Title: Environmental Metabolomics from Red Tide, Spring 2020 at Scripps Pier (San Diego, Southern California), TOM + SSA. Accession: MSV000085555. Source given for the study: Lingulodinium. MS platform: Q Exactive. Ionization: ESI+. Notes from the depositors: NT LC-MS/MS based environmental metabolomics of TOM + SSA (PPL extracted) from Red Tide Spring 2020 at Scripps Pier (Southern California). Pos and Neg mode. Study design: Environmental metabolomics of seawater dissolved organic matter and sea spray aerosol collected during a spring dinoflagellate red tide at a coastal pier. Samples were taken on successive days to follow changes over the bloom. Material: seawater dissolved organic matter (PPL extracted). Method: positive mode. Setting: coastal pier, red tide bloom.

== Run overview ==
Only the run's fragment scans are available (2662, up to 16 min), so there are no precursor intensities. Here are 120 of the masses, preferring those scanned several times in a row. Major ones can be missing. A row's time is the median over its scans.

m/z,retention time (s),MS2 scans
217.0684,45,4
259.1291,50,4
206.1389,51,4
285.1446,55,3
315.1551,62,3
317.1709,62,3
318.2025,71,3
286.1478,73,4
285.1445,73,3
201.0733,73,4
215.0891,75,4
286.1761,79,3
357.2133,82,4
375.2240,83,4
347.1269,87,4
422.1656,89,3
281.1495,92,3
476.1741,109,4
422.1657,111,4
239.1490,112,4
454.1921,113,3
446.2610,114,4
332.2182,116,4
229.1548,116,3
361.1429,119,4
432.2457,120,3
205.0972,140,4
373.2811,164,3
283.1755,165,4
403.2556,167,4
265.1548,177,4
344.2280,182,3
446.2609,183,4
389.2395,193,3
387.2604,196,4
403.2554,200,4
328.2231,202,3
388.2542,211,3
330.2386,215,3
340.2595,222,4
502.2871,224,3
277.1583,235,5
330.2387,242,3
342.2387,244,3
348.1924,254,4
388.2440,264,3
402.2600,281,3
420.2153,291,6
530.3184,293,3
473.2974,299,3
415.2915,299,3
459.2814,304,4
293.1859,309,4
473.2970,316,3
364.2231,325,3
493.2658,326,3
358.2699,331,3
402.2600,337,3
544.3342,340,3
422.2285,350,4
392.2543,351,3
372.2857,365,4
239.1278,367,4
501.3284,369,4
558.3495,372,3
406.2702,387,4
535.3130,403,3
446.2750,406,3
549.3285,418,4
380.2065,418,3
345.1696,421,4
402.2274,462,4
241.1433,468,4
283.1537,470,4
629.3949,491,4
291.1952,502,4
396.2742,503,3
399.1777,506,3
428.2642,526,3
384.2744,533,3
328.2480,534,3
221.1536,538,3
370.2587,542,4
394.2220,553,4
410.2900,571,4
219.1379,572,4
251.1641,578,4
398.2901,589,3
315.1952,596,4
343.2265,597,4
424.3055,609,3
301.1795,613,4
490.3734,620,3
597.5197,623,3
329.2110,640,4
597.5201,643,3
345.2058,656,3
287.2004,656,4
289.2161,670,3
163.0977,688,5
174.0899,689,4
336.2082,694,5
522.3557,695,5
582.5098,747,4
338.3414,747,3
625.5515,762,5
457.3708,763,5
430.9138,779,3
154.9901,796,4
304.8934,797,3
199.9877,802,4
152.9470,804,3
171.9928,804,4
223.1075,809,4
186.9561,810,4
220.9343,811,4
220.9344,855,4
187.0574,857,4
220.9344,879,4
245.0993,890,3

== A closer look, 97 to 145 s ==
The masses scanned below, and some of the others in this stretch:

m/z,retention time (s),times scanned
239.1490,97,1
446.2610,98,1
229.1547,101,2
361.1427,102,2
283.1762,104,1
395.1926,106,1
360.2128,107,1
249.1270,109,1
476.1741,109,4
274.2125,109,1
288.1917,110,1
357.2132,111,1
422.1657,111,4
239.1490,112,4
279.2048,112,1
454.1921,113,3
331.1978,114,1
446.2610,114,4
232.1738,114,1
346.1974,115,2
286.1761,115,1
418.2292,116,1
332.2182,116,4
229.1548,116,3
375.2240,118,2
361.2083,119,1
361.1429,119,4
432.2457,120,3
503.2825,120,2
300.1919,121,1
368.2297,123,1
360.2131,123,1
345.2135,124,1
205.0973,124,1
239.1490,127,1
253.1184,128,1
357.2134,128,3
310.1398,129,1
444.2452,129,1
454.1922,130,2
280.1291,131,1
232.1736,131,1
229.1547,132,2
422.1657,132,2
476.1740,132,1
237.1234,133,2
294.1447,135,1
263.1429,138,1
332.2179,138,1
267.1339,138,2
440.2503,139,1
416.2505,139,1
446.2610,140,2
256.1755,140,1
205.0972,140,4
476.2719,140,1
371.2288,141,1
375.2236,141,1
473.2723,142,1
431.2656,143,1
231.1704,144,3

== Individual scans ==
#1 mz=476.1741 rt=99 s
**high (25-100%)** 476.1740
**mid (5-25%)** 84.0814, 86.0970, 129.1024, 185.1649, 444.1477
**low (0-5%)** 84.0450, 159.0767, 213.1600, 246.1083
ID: Tentative composition C18H31NNaO12+. Confidence 0.60.
Fragment ions:
476.1740 C18H31NNaO12+ precursor
444.1477 C17H27NNaO11+ (loss of CH4O)
86.0970 C5H12N+
84.0814 C5H10N+
84.0450 C4H6NO+

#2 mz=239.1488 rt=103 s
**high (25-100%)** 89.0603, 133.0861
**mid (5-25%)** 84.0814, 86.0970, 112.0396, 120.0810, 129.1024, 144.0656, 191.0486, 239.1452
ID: Small ions: 133.0861 C6H13O3+, 129.1024 C6H13N2O+, 112.0396 C5H6NO2+, 89.0603 C4H9O2+, 86.0970 C5H12N+, 84.0814 C5H10N+. Often a marker: 133.0861 (polyethylene glycol unit), 89.0603 (polyethylene glycol unit); isomers are possible. No formula scored well. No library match.

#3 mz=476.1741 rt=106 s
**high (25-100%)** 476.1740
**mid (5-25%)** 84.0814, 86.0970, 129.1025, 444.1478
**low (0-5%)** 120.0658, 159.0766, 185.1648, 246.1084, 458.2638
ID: Tentative composition C18H31NNaO12+. Confidence 0.60.
Fragment ions:
476.1740 C18H31NNaO12+ precursor
444.1478 C17H27NNaO11+ (loss of CH4O)
86.0970 C5H12N+
84.0814 C5H10N+

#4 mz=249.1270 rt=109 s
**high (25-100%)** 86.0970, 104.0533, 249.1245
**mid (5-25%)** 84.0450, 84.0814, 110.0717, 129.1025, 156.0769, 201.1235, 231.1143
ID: Tentatively met-val, CSCCC(N)C(=O)NC(C(=O)O)C(C)C or a related isomer (C10H20N2O3S, [M+H]+). Confidence 0.59. Class: Carboxylic acids and derivatives.
Structure candidates for C10H20N2O3S [M+H]+, most likely first:
met-val, CSCCC(N)C(=O)NC(C(=O)O)C(C)C (44%)
something else (56%)
Fragment ions:
249.1245 C10H21N2O3S+ precursor
201.1235 C9H17N2O3+ (loss of CH4S)
129.1025 C6H13N2O+
104.0533 C4H10NS+
86.0970 C5H12N+
84.0814 C5H10N+
84.0450 C4H6NO+

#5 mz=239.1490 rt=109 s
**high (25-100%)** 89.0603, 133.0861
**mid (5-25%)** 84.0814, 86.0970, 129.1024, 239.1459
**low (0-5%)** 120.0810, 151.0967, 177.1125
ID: Small ions: 133.0861 C6H13O3+, 129.1024 C6H13N2O+, 89.0603 C4H9O2+, 86.0970 C5H12N+, 84.0814 C5H10N+. Often a marker: 133.0861 (polyethylene glycol unit), 89.0603 (polyethylene glycol unit); isomers are possible. No formula scored well. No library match.

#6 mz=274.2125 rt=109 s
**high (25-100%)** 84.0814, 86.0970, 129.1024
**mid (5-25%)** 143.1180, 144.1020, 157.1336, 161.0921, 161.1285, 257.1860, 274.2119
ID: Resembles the [M+H]+ spectrum of H-Lys-Leu-OH (CC(C)CC(NC(=O)C(N)CCCCN)C(=O)O, m/z 260.1969); the precursor differs by +CH2. 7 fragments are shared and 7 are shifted. Ion C13H28N3O3+, neutral C13H27N3O3. Suggests one more CH2 (methylated form or homolog). Treat the relationship as a lead only.
Fragment ions:
274.2119 C13H28N3O3+ precursor
257.1860 C13H25N2O3+ (loss of NH3)
161.1285 C7H17N2O2+
161.0921 C6H13N2O3+
157.1336 C8H17N2O+
144.1020 C7H14NO2+
143.1180 C7H15N2O+
129.1024 C6H13N2O+
86.0970 C5H12N+
84.0814 C5H10N+

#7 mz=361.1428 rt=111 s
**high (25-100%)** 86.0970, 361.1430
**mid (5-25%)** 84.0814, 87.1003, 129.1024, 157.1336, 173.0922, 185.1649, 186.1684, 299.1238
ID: Small ions: 173.0922 C7H13N2O3+, 157.1336 C8H17N2O+, 129.1024 C6H13N2O+, 86.0970 C5H12N+, 84.0814 C5H10N+. Often a marker: 86.0970 (leucine or isoleucine immonium), 84.0814 (lysine or pipecolate immonium); isomers are possible. Candidate ion formulas, none certain: C15H25N2O6S+, score 0.32. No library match.

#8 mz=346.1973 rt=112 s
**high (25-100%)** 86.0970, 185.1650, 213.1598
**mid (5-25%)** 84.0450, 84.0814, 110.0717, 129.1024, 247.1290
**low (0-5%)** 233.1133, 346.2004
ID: C15H28N3O6+; most likely C15H27N3O6 as [M+H]+. No structure assigned. Confidence 0.98. Class: Polypeptides.
Fragment ions:
346.2004 C15H28N3O6+ precursor
247.1290 C10H19N2O5+ (loss of C5H9NO)
233.1133 C9H17N2O5+
213.1598 C11H21N2O2+
185.1650 C10H21N2O+
129.1024 C6H13N2O+
110.0717 C5H8N3+
86.0970 C5H12N+
84.0814 C5H10N+
84.0450 C4H6NO+

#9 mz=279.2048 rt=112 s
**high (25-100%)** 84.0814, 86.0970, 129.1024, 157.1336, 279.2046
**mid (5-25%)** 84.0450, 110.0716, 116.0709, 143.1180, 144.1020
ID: Small ions: 157.1336 C8H17N2O+, 144.1020 C7H14NO2+, 143.1180 C7H15N2O+, 129.1024 C6H13N2O+, 116.0709 C5H10NO2+, 86.0970 C5H12N+, 84.0814 C5H10N+, 84.0450 C4H6NO+. Often a marker: 86.0970 (leucine or isoleucine immonium), 84.0814 (lysine or pipecolate immonium); isomers are possible. No formula scored well. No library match.

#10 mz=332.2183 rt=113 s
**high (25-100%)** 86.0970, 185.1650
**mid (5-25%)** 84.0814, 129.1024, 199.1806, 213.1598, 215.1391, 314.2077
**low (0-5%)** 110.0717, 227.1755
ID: Tentatively Leu-Val-Thr, CC(C)CC(N)C(=O)NC(C(=O)NC(C(=O)O)C(C)O)C(C)C or a related isomer (C15H29N3O5, [M+H]+). Confidence 0.50. Class: Polypeptides.
Structure candidates for C15H29N3O5 [M+H]+, most likely first:
Leu-Val-Thr, CC(C)CC(N)C(=O)NC(C(=O)NC(C(=O)O)C(C)O)C(C)C (9%)
Val-Leu-Thr, CC(C)CC(NC(=O)C(N)C(C)C)C(=O)NC(C(=O)O)C(C)O (5%)
Ile-Val-Thr, CCC(C)C(N)C(=O)NC(C(=O)NC(C(=O)O)C(C)O)C(C)C (4%)
something else (82%)
Fragment ions:
314.2077 C15H28N3O4+ (loss of H2O)
215.1391 C10H19N2O3+
213.1598 C11H21N2O2+
199.1806 C11H23N2O+
185.1650 C10H21N2O+
129.1024 C6H13N2O+
86.0970 C5H12N+
84.0814 C5H10N+

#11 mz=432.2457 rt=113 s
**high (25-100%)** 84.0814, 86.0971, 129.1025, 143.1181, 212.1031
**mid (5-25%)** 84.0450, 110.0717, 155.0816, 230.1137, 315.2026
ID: Tentative composition C18H34N5O7+. Confidence 0.68.
Fragment ions:
315.2026 C14H27N4O4+
230.1137 C9H16N3O4+
212.1031 C9H14N3O3+
155.0816 C7H11N2O2+
143.1181 C7H15N2O+
129.1025 C6H13N2O+
110.0717 C5H8N3+
86.0971 C5H12N+
84.0814 C5H10N+
84.0450 C4H6NO+

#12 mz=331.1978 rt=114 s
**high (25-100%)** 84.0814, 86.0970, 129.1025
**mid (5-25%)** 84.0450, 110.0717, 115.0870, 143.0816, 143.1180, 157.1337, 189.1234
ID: C14H27N4O5+; most likely C14H26N4O5 as [M+H]+. No structure assigned. Confidence 0.96.
Fragment ions:
189.1234 C8H17N2O3+
157.1337 C8H17N2O+
143.1180 C7H15N2O+
143.0816 C6H11N2O2+
129.1025 C6H13N2O+
115.0870 C5H11N2O+
110.0717 C5H8N3+
86.0970 C5H12N+
84.0814 C5H10N+
84.0450 C4H6NO+

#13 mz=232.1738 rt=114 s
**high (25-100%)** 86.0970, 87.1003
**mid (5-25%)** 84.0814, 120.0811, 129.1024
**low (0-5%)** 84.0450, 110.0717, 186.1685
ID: Tentatively H-Ile-Val-OH, CCC(C)C(N)C(=O)NC(C(=O)O)C(C)C or a related isomer (C11H22N2O3, [M+H]+). Confidence 0.54. Class: Carboxylic acids and derivatives. The selected precursor is its M+1 isotope peak.

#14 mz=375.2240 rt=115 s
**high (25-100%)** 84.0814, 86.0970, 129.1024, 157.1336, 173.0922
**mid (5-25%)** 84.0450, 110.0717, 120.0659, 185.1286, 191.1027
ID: Tentative composition C16H31N4O6+. Confidence 0.83.
Structure candidates for C16H30N4O6 [M+H]+, most likely first:
leucylaspartyllysine, CC(C)CC(N)C(=O)NC(CC(=O)O)C(=O)NC(CCCCN)C(=O)O (8%)
CC(C)CC(N)C(=O)NC(C)C(=O)NC(C)C(=O)NC(C(=O)O)C(C)O (in silico) (3%)
something else (89%)
Fragment ions:
191.1027 C7H15N2O4+
185.1286 C9H17N2O2+
173.0922 C7H13N2O3+
157.1336 C8H17N2O+
129.1024 C6H13N2O+
110.0717 C5H8N3+
86.0970 C5H12N+
84.0814 C5H10N+
84.0450 C4H6NO+

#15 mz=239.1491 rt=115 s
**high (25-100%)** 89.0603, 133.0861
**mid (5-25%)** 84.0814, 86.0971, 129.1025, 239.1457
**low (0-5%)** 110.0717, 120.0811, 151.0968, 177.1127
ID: Small ions: 133.0861 C6H13O3+, 129.1025 C6H13N2O+, 89.0603 C4H9O2+, 86.0971 C5H12N+, 84.0814 C5H10N+. Often a marker: 133.0861 (polyethylene glycol unit), 89.0603 (polyethylene glycol unit); isomers are possible. No formula scored well. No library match.

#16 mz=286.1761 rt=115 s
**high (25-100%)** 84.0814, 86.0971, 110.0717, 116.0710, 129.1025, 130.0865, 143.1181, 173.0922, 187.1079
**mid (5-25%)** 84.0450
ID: C13H24N3O4+; most likely C13H23N3O4 as [M+H]+. No structure assigned. Confidence 0.94.
Fragment ions:
187.1079 C8H15N2O3+ (loss of C5H9NO)
173.0922 C7H13N2O3+
143.1181 C7H15N2O+
130.0865 C6H12NO2+
129.1025 C6H13N2O+
116.0710 C5H10NO2+
110.0717 C5H8N3+
86.0971 C5H12N+
84.0814 C5H10N+
84.0450 C4H6NO+

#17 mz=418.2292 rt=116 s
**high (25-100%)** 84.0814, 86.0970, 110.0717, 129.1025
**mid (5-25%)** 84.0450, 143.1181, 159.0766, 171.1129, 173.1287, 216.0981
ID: Small ions: 173.1287 C8H17N2O2+, 171.1129 C8H15N2O2+, 159.0766 C6H11N2O3+, 143.1181 C7H15N2O+, 129.1025 C6H13N2O+, 110.0717 C5H8N3+, 86.0970 C5H12N+, 84.0814 C5H10N+, 84.0450 C4H6NO+. Often a marker: 110.0717 (histidine immonium), 86.0970 (leucine or isoleucine immonium), 84.0814 (lysine or pipecolate immonium); isomers are possible. Candidate ion formulas, none certain: C17H32N5O7+, score 0.50. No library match.

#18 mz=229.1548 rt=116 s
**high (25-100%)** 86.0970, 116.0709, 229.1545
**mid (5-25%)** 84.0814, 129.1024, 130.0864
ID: Tentatively H-Ile-Pro-OH, CCC(C)C(N)C(=O)N1CCCC1C(=O)O or a related isomer (C11H20N2O3, [M+H]+). Confidence 0.50. Class: Carboxylic acids and derivatives.
Structure candidates for C11H20N2O3 [M+H]+, most likely first:
H-Ile-Pro-OH, CCC(C)C(N)C(=O)N1CCCC1C(=O)O (18%)
Leucylproline, CC(C)CC(N)C(=O)N1CCCC1C(=O)O (14%)
something else (68%)
Fragment ions:
229.1545 C11H21N2O3+ precursor
130.0864 C6H12NO2+ (loss of C5H9NO)
129.1024 C6H13N2O+
116.0709 C5H10NO2+
86.0970 C5H12N+
84.0814 C5H10N+

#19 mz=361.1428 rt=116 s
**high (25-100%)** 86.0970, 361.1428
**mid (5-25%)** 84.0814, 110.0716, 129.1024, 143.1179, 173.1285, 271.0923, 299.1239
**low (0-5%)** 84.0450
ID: Candidate ion formulas, none certain: C15H25N2O6S+, score 0.53. If right, neutral C15H24N2O6S, [M+H]+. If C15H25N2O6S+: fragments: 299.1239 C13H19N2O6+, 271.0923 C11H15N2O6+, 173.1285 C8H17N2O2+, 143.1179 C7H15N2O+, 129.1024 C6H13N2O+, 86.0970 C5H12N+, 84.0814 C5H10N+, 84.0450 C4H6NO+. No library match.

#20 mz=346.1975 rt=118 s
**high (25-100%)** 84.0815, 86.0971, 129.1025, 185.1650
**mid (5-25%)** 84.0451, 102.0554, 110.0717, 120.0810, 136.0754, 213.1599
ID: C15H28N3O6+; most likely C15H27N3O6 as [M+H]+. No structure assigned. A better scan would help confirm this. Confidence 0.84.
Fragment ions:
213.1599 C11H21N2O2+
185.1650 C10H21N2O+
136.0754 C8H10NO+
129.1025 C6H13N2O+
110.0717 C5H8N3+
102.0554 C4H8NO2+
86.0971 C5H12N+
84.0815 C5H10N+
84.0451 C4H6NO+

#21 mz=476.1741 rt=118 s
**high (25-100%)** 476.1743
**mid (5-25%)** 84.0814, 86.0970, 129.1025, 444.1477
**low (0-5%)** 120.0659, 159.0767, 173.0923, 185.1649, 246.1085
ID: Tentative composition C18H31NNaO12+. Confidence 0.60.
Fragment ions:
476.1743 C18H31NNaO12+ precursor
444.1477 C17H27NNaO11+ (loss of CH4O)
86.0970 C5H12N+
84.0814 C5H10N+

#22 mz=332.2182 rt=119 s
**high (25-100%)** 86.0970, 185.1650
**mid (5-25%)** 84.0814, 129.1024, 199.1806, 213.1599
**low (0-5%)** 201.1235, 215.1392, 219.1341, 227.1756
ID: Tentatively Leu-Val-Thr, CC(C)CC(N)C(=O)NC(C(=O)NC(C(=O)O)C(C)O)C(C)C or a related isomer (C15H29N3O5, [M+H]+). Confidence 0.50. Class: Polypeptides.
Structure candidates for C15H29N3O5 [M+H]+, most likely first:
Leu-Val-Thr, CC(C)CC(N)C(=O)NC(C(=O)NC(C(=O)O)C(C)O)C(C)C (9%)
Val-Leu-Thr, CC(C)CC(NC(=O)C(N)C(C)C)C(=O)NC(C(=O)O)C(C)O (5%)
Ile-Val-Thr, CCC(C)C(N)C(=O)NC(C(=O)NC(C(=O)O)C(C)O)C(C)C (4%)
something else (82%)
Fragment ions:
227.1756 C12H23N2O2+
219.1341 C9H19N2O4+
215.1392 C10H19N2O3+
213.1599 C11H21N2O2+
201.1235 C9H17N2O3+
199.1806 C11H23N2O+
185.1650 C10H21N2O+
129.1024 C6H13N2O+
86.0970 C5H12N+
84.0814 C5H10N+

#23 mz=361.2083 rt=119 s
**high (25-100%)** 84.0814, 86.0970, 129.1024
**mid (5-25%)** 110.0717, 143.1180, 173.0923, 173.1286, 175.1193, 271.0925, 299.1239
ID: C15H29N4O6+; most likely C15H28N4O6 as [M+H]+. No structure assigned. Confidence 0.89.
Fragment ions:
175.1193 C6H15N4O2+
173.1286 C8H17N2O2+
173.0923 C7H13N2O3+
143.1180 C7H15N2O+
129.1024 C6H13N2O+
110.0717 C5H8N3+
86.0970 C5H12N+
84.0814 C5H10N+

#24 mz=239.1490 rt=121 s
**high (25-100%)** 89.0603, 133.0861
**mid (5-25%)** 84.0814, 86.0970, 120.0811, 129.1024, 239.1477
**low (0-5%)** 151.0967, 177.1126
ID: Small ions: 133.0861 C6H13O3+, 129.1024 C6H13N2O+, 89.0603 C4H9O2+, 86.0970 C5H12N+, 84.0814 C5H10N+. Often a marker: 133.0861 (polyethylene glycol unit), 89.0603 (polyethylene glycol unit); isomers are possible. No formula scored well. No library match.

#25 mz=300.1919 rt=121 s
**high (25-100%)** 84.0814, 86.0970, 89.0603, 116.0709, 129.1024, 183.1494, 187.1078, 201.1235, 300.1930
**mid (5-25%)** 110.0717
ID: C14H26N3O4+; most likely C14H25N3O4 as [M+H]+. No structure assigned. Confidence 0.97.
Fragment ions:
300.1930 C14H26N3O4+ precursor
201.1235 C9H17N2O3+ (loss of C5H9NO)
187.1078 C8H15N2O3+
183.1494 C10H19N2O+
129.1024 C6H13N2O+
116.0709 C5H10NO2+
110.0717 C5H8N3+
86.0970 C5H12N+
84.0814 C5H10N+

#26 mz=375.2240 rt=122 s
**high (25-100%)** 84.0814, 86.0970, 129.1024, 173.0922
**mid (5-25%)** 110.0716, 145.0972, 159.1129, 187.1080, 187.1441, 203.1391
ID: C16H31N4O6+; most likely C16H30N4O6 as [M+H]+. No structure assigned. Confidence 0.73.
Structure candidates for C16H30N4O6 [M+H]+, most likely first:
CC(C)CC(NC(=O)C(C)NC(=O)C(N)C(C)O)C(=O)NC(C)C(=O)O (6%)
Lys-Ile-Asp, CCC(C)C(NC(=O)C(N)CCCCN)C(=O)NC(CC(=O)O)C(=O)O (4%)
something else (90%)
Fragment ions:
203.1391 C9H19N2O3+
187.1441 C9H19N2O2+
187.1080 C8H15N2O3+
173.0922 C7H13N2O3+
159.1129 C7H15N2O2+
145.0972 C6H13N2O2+
129.1024 C6H13N2O+
110.0716 C5H8N3+
86.0970 C5H12N+
84.0814 C5H10N+

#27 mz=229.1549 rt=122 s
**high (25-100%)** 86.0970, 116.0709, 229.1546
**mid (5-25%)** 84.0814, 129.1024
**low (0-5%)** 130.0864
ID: Tentatively H-Ile-Pro-OH, CCC(C)C(N)C(=O)N1CCCC1C(=O)O or a related isomer (C11H20N2O3, [M+H]+). Confidence 0.51. Class: Carboxylic acids and derivatives.
Structure candidates for C11H20N2O3 [M+H]+, most likely first:
H-Ile-Pro-OH, CCC(C)C(N)C(=O)N1CCCC1C(=O)O (18%)
Leucylproline, CC(C)CC(N)C(=O)N1CCCC1C(=O)O (14%)
something else (68%)
Fragment ions:
229.1546 C11H21N2O3+ precursor
129.1024 C6H13N2O+
116.0709 C5H10NO2+
86.0970 C5H12N+
84.0814 C5H10N+

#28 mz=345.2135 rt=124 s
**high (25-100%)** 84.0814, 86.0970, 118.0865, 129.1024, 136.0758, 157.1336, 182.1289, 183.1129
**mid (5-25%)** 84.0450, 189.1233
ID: C15H29N4O5+; most likely C15H28N4O5 as [M+H]+. No structure assigned. Confidence 0.88.
Fragment ions:
189.1233 C8H17N2O3+
183.1129 C9H15N2O2+
182.1289 C9H16N3O+
157.1336 C8H17N2O+
136.0758 C8H10NO+
129.1024 C6H13N2O+
118.0865 C5H12NO2+
86.0970 C5H12N+
84.0814 C5H10N+
84.0450 C4H6NO+

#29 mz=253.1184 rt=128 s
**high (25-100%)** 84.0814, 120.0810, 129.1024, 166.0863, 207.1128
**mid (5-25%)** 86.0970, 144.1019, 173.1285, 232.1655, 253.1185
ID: [M+H]+ of C12H16N2O4; probably Ser-phe, NC(CO)C(=O)NC(Cc1ccccc1)C(=O)O or a near isomer. Confidence 0.71. Class: Carboxylic acids and derivatives.
Fragment ions:
253.1185 C12H17N2O4+ precursor
207.1128 C11H15N2O2+ (loss of CH2O2)
166.0863 C9H12NO2+ (loss of C3H5NO2)
144.1019 C7H14NO2+
129.1024 C6H13N2O+
86.0970 C5H12N+
84.0814 C5H10N+

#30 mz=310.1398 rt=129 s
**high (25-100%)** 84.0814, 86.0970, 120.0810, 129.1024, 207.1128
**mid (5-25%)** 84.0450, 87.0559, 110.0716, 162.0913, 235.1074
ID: [M+H]+ of C14H19N3O5; probably Ser-Phe-Gly, NC(CO)C(=O)NC(Cc1ccccc1)C(=O)NCC(=O)O or a near isomer. Confidence 0.70. Class: Polypeptides.
Fragment ions:
235.1074 C12H15N2O3+ (loss of C2H5NO2)
207.1128 C11H15N2O2+
162.0913 C10H12NO+
129.1024 C6H13N2O+
110.0716 C5H8N3+
87.0559 C3H7N2O+
86.0970 C5H12N+
84.0814 C5H10N+
84.0450 C4H6NO+

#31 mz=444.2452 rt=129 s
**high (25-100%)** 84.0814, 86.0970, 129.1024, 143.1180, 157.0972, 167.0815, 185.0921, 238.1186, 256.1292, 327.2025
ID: Small ions: 167.0815 C8H11N2O2+, 157.0972 C7H13N2O2+, 143.1180 C7H15N2O+, 129.1024 C6H13N2O+, 86.0970 C5H12N+, 84.0814 C5H10N+. Often a marker: 86.0970 (leucine or isoleucine immonium), 84.0814 (lysine or pipecolate immonium); isomers are possible. Candidate ion formulas, none certain: C19H34N5O7+, score 0.23. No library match.

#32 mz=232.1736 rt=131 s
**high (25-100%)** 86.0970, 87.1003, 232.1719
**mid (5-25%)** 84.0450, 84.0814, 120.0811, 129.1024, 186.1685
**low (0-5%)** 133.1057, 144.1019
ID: [M+H]+ of C11H22N2O3; probably H-Ile-Val-OH, CCC(C)C(N)C(=O)NC(C(=O)O)C(C)C or a near isomer. Confidence 0.76. Class: Carboxylic acids and derivatives. The selected precursor is its M+1 isotope peak.

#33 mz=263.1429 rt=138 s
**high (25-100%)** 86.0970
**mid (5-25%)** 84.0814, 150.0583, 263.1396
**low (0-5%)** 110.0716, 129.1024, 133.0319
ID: [M+H]+ of C11H22N2O3S; probably Leu-met, CSCCC(NC(=O)C(N)CC(C)C)C(=O)O or a near isomer. Confidence 0.74. Class: Carboxylic acids and derivatives.
Structure candidates for C11H22N2O3S [M+H]+, most likely first:
Leu-met, CSCCC(NC(=O)C(N)CC(C)C)C(=O)O (19%)
H-Ile-Met-OH, CCC(C)C(N)C(=O)NC(CCSC)C(=O)O (10%)
something else (71%)
Fragment ions:
263.1396 C11H23N2O3S+ precursor
150.0583 C5H12NO2S+
86.0970 C5H12N+
84.0814 C5H10N+

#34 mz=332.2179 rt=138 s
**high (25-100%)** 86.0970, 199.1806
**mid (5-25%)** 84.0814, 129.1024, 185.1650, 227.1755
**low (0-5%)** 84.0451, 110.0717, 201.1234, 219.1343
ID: C15H30N3O5+; most likely C15H29N3O5 as [M+H]+. No structure assigned. Confidence 0.96. Class: Polypeptides.
Structure candidates for C15H29N3O5 [M+H]+, most likely first:
Ile-Ile-Ser, CCC(C)C(N)C(=O)NC(C(=O)NC(CO)C(=O)O)C(C)CC (9%)
Ile-Leu-Ser, CCC(C)C(N)C(=O)NC(CC(C)C)C(=O)NC(CO)C(=O)O (8%)
Leu-Ile-Ser, CCC(C)C(NC(=O)C(N)CC(C)C)C(=O)NC(CO)C(=O)O (7%)
Leu-Leu-Ser, CC(C)CC(N)C(=O)NC(CC(C)C)C(=O)NC(CO)C(=O)O (5%)
something else (71%)
Fragment ions:
227.1755 C12H23N2O2+
219.1343 C9H19N2O4+
199.1806 C11H23N2O+
185.1650 C10H21N2O+
129.1024 C6H13N2O+
110.0717 C5H8N3+
86.0970 C5H12N+
84.0814 C5H10N+
84.0451 C4H6NO+

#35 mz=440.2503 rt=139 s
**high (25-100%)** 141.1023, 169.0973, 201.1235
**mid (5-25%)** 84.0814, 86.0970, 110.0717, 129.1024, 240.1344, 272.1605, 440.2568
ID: Tentative composition C20H34N5O6+. Confidence 0.59.
Fragment ions:
272.1605 C12H22N3O4+
240.1344 C11H18N3O3+
201.1235 C9H17N2O3+
169.0973 C8H13N2O2+
141.1023 C7H13N2O+
129.1024 C6H13N2O+
110.0717 C5H8N3+
86.0970 C5H12N+
84.0814 C5H10N+

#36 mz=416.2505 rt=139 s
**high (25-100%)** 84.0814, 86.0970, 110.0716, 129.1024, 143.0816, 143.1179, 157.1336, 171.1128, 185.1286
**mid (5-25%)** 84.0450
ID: Tentative composition C18H34N5O6+. Confidence 0.77.
Fragment ions:
185.1286 C9H17N2O2+
171.1128 C8H15N2O2+
157.1336 C8H17N2O+
143.1179 C7H15N2O+
143.0816 C6H11N2O2+
129.1024 C6H13N2O+
110.0716 C5H8N3+
86.0970 C5H12N+
84.0814 C5H10N+
84.0450 C4H6NO+

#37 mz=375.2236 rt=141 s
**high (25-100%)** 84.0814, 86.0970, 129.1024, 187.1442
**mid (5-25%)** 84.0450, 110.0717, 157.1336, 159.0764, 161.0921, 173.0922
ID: C16H31N4O6+; most likely C16H30N4O6 as [M+H]+. No structure assigned. Confidence 0.74.
Structure candidates for C16H30N4O6 [M+H]+, most likely first:
Lys-Asp-Ile, CCC(C)C(NC(=O)C(CC(=O)O)NC(=O)C(N)CCCCN)C(=O)O (19%)
something else (81%)
Fragment ions:
187.1442 C9H19N2O2+
173.0922 C7H13N2O3+
161.0921 C6H13N2O3+
159.0764 C6H11N2O3+
157.1336 C8H17N2O+
129.1024 C6H13N2O+
110.0717 C5H8N3+
86.0970 C5H12N+
84.0814 C5H10N+
84.0450 C4H6NO+

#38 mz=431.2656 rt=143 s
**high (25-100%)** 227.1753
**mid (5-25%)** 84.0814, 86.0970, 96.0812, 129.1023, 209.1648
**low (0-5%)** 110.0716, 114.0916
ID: Small ions: 129.1023 C6H13N2O+, 96.0812 C6H10N+, 86.0970 C5H12N+, 84.0814 C5H10N+. Candidate ion formulas, none certain: C23H35N4O4+, score 0.28. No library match.

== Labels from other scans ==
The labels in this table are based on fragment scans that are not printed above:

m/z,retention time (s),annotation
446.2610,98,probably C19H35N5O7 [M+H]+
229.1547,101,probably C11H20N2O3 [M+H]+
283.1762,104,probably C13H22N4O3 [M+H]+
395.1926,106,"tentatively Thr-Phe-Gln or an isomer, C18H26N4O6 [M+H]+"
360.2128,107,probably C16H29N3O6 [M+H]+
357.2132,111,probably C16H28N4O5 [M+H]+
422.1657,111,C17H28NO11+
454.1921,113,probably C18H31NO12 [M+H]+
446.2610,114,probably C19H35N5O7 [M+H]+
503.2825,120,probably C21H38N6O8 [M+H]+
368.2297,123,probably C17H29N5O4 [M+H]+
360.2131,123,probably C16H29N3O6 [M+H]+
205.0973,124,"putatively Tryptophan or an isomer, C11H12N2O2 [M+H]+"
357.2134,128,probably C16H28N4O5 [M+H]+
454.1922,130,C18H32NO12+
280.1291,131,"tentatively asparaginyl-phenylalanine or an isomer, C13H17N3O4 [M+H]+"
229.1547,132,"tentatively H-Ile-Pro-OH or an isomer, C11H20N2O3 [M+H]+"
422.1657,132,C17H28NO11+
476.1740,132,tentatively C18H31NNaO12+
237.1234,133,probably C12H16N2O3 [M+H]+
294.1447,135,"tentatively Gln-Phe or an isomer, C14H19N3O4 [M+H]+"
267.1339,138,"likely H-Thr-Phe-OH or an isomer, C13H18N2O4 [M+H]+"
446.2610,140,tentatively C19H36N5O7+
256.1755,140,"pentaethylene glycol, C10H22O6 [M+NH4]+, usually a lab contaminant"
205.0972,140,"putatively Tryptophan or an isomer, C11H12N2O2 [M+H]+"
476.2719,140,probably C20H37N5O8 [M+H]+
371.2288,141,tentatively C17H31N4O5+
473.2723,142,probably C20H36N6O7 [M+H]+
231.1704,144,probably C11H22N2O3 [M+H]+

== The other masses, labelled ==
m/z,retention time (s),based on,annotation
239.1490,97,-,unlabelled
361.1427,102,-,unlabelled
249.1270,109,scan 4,"tentatively met-val or an isomer, C10H20N2O3S [M+H]+"
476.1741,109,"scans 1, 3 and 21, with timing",probably [M+Na]+ of the molecule that gives 454.1921 (C18H31NO12)
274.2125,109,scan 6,probably C13H27N3O3 [M+H]+
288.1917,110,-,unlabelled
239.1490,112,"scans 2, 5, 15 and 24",unlabelled
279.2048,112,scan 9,unlabelled
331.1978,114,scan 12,probably C14H26N4O5 [M+H]+
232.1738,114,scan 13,perhaps an isotope peak of C11H23N2O3+
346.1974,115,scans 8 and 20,probably C15H27N3O6 [M+H]+
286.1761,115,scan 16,probably C13H23N3O4 [M+H]+
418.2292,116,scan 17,unlabelled
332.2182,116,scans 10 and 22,"tentatively Leu-Val-Thr or an isomer, C15H29N3O5 [M+H]+"
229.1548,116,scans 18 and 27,"tentatively H-Ile-Pro-OH or an isomer, C11H20N2O3 [M+H]+"
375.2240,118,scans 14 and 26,probably C16H30N4O6 [M+H]+
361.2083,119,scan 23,probably C15H28N4O6 [M+H]+
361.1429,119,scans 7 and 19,unlabelled
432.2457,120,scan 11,tentatively C18H34N5O7+
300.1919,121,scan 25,probably C14H25N3O4 [M+H]+
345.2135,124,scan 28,probably C15H28N4O5 [M+H]+
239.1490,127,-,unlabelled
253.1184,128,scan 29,"likely Ser-phe or an isomer, C12H16N2O4 [M+H]+"
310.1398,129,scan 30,"likely Ser-Phe-Gly or an isomer, C14H19N3O5 [M+H]+"
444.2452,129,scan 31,unlabelled
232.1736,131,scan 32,perhaps an isotope peak of C11H23N2O3+
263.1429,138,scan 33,"likely Leu-met or an isomer, C11H22N2O3S [M+H]+"
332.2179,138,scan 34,probably C15H29N3O5 [M+H]+
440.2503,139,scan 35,tentatively C20H34N5O6+
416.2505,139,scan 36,tentatively C18H34N5O6+
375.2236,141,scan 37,probably C16H30N4O6 [M+H]+
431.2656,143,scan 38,unlabelled

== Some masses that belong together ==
- At 113 s, 2 masses probably come from one molecule, C18H31NO12: 454.1921 [M+H]+ and 476.1741 [M+Na]+.